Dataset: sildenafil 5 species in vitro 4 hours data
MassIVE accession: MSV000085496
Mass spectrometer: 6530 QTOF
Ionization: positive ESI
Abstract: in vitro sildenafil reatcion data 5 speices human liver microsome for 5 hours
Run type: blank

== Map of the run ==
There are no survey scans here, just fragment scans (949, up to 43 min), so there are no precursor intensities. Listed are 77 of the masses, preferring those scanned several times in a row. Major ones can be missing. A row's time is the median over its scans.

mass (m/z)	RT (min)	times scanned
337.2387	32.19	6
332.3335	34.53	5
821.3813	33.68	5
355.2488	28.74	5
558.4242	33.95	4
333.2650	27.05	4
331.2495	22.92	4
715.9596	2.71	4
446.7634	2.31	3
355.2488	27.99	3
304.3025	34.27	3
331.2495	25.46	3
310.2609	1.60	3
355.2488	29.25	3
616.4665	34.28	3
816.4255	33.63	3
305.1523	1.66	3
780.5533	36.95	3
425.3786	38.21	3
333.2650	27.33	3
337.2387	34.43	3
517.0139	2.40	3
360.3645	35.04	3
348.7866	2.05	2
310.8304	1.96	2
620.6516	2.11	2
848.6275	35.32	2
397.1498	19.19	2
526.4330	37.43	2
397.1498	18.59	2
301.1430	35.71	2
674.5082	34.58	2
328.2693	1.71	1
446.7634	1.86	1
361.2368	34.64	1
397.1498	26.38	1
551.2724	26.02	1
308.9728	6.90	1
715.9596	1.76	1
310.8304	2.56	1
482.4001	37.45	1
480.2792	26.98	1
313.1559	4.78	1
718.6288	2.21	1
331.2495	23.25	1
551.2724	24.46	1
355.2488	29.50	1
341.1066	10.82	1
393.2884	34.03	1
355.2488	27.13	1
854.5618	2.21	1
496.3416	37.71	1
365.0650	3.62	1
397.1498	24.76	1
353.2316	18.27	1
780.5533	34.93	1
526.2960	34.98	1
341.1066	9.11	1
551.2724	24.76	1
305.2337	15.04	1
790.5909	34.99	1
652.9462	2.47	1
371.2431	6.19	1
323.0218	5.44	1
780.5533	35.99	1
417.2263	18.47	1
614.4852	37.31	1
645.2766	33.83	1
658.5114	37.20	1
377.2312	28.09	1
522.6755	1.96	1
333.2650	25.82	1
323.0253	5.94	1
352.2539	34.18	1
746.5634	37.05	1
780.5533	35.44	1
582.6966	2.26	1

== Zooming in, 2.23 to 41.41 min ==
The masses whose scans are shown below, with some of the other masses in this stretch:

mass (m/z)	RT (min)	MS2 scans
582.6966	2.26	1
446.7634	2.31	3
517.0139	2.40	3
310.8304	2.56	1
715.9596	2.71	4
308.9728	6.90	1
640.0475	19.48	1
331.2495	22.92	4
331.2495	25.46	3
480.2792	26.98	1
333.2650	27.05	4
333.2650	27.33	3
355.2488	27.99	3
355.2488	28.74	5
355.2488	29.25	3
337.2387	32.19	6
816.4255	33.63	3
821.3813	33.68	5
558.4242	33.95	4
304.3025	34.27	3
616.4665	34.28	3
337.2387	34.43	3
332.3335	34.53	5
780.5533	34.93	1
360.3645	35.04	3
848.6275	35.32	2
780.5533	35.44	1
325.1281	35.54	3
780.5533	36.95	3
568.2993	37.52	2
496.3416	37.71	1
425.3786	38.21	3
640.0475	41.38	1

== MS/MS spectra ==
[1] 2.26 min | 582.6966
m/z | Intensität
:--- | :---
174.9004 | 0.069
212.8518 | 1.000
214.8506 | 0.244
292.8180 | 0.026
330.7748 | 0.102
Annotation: Reads as inorganic or metal-containing ion.

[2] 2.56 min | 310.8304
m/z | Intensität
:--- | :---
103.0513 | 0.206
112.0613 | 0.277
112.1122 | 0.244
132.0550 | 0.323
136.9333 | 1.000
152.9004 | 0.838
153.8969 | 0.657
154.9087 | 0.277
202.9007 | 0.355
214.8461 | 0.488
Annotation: Reads as inorganic or metal-containing ion.

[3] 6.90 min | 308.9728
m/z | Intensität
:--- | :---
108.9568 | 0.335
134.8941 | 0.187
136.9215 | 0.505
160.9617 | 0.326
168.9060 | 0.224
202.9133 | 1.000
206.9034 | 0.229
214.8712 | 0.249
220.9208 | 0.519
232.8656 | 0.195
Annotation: Reads as inorganic or metal-containing ion.

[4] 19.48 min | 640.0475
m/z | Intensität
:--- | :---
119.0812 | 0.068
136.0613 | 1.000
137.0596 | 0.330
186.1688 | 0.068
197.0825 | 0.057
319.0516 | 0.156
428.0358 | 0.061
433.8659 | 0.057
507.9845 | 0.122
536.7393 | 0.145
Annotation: Ion formula probably C15H25N5O17P3+. Class: Purine nucleotides.
Peak assignments: 119.0812: C4H11N2O2+ | 507.9845: C13H13N5O11P3+
Candidates for C15H24N5O17P3 [M+H]+, with the chance of each: ADP-ribose 2'-phosphate, Nc1ncnc2c1ncn2C1OC(COP(=O)(O)OP(=O)(O)OC2OC(CO)C(O)C2O)C(O)C1OP(=O)(O)O 0.05 | Nc1ncnc2c1ncn2C1OC(COP(=O)(O)OP(=O)(O)OCC2OC(O)C(O)C2O)C(O)C1OP(=O)(O)O 0.04 | ADP-ribose 1''-phosphate, Nc1ncnc2c1ncn2C1OC(COP(=O)(O)OP(=O)(O)OCC2OC(OP(=O)(O)O)C(O)C2O)C(O)C1O 0.03 | other 0.88

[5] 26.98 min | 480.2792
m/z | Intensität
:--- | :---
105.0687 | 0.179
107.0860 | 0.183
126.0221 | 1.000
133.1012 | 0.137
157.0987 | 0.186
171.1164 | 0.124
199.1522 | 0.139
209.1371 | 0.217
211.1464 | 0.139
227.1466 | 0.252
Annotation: Ion formula C26H42NO5S+; adduct and structure open. Class: Steroids and steroid derivatives.
Peak assignments: 107.0860: C8H11+ | 126.0221: C2H8NO3S+ | 133.1012: C10H13+ | 199.1522: C12H23S+ | 209.1371: C13H21S+ | 227.1466: C13H23OS+

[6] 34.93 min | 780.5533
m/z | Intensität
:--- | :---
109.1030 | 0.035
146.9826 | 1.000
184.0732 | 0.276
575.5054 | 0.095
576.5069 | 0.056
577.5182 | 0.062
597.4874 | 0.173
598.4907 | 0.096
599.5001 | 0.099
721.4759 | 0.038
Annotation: A weak lead: PC 34:2, C42H80NO8P, [M+Na]+.
Peak assignments: 146.9826: C2H5NaO4P+ | 575.5054: C37H67O4+ | 577.5182: C35H70NaO4+

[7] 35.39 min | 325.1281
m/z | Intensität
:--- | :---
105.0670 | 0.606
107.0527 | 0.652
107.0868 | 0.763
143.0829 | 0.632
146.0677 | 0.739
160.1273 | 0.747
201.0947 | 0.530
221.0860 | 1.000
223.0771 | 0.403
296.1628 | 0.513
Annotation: Ion formula probably C16H21O7+. A better scan would help confirm this. Some main peaks are unassigned, so the spectrum may be mixed.

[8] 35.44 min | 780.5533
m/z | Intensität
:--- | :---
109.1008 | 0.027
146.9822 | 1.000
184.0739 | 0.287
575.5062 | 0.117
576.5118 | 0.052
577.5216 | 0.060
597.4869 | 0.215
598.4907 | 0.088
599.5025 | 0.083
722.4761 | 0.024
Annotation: Ion formula probably C44H79NO8P+. Some main peaks are unassigned, so the spectrum may be mixed.

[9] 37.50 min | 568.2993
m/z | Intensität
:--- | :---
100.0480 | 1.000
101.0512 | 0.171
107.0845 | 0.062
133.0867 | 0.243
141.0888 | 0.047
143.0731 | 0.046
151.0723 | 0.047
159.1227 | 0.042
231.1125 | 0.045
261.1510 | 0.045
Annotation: Ion formula probably C25H46NO13+. The call may need more than this one scan. Some main peaks are unassigned, so the spectrum may be mixed.

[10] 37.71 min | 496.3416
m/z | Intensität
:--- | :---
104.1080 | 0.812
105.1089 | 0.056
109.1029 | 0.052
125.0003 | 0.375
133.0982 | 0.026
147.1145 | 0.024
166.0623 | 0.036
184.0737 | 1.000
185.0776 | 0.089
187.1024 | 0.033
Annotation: Ion formula C24H51NO7P+; adduct and structure open. Class: Glycerophospholipids.
Peak assignments: 104.1080: C5H14NO+ | 125.0003: C2H6O4P+ | 184.0737: C5H15NO4P+

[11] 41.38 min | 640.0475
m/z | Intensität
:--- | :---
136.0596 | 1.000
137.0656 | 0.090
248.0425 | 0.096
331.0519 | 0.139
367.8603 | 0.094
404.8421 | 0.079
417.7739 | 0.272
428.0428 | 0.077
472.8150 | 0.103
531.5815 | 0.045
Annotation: Ion formula probably C15H25N5O17P3+. Class: Purine nucleotides.
Peak assignments: 248.0425: C9H6N5O4+
Candidates for C15H24N5O17P3 [M+H]+, with the chance of each: ADP-ribose 2'-phosphate, Nc1ncnc2c1ncn2C1OC(COP(=O)(O)OP(=O)(O)OC2OC(CO)C(O)C2O)C(O)C1OP(=O)(O)O 0.13 | Nc1ncnc2c1ncn2C1OC(COP(=O)(O)OP(=O)(O)OCC2OC(O)C(O)C2O)C(O)C1OP(=O)(O)O 0.07 | ADP-ribose 1''-phosphate, Nc1ncnc2c1ncn2C1OC(COP(=O)(O)OP(=O)(O)OCC2OC(OP(=O)(O)O)C(O)C2O)C(O)C1O 0.07 | Nc1ncnc2c1ncn2C1OC(COP(=O)(O)OP(=O)(O)OCC(O)C(O)C(O)C=O)C(O)C1OP(=O)(O)O 0.04 | other 0.69

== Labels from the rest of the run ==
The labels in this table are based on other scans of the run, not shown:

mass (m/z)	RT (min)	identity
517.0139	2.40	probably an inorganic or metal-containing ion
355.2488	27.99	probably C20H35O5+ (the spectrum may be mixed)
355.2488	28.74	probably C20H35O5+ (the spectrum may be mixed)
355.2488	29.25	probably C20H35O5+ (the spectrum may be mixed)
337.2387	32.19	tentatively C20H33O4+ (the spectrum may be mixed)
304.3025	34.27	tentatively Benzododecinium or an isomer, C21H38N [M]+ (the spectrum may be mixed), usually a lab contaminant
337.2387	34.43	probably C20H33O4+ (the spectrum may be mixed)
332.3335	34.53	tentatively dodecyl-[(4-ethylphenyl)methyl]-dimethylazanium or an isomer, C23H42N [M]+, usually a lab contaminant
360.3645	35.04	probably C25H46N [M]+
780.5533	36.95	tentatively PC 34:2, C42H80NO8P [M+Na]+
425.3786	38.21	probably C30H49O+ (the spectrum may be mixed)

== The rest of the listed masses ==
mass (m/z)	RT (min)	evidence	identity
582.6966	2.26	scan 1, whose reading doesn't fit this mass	unknown
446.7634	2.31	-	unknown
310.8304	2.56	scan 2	probably an inorganic or metal-containing ion
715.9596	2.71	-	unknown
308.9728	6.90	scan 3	probably an inorganic or metal-containing ion
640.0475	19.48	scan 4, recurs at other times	tentatively C15H25N5O17P3+ (perhaps background, or a peak's tail)
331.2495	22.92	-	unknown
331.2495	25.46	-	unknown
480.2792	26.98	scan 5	C26H42NO5S+
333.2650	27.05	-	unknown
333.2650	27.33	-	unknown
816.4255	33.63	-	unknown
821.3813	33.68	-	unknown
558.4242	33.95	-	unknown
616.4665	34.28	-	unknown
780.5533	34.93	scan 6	tentatively PC 34:2, C42H80NO8P [M+Na]+
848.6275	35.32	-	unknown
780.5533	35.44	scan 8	tentatively C44H79NO8P+ (the spectrum may be mixed)
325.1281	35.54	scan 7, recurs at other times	tentatively C16H21O7+ (the spectrum may be mixed) (perhaps background, or a peak's tail)
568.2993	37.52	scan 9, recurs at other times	tentatively C25H46NO13+ (the spectrum may be mixed) (perhaps background, or a peak's tail)
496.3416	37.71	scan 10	C24H51NO7P+
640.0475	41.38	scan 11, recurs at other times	tentatively C15H25N5O17P3+ (perhaps background, or a peak's tail)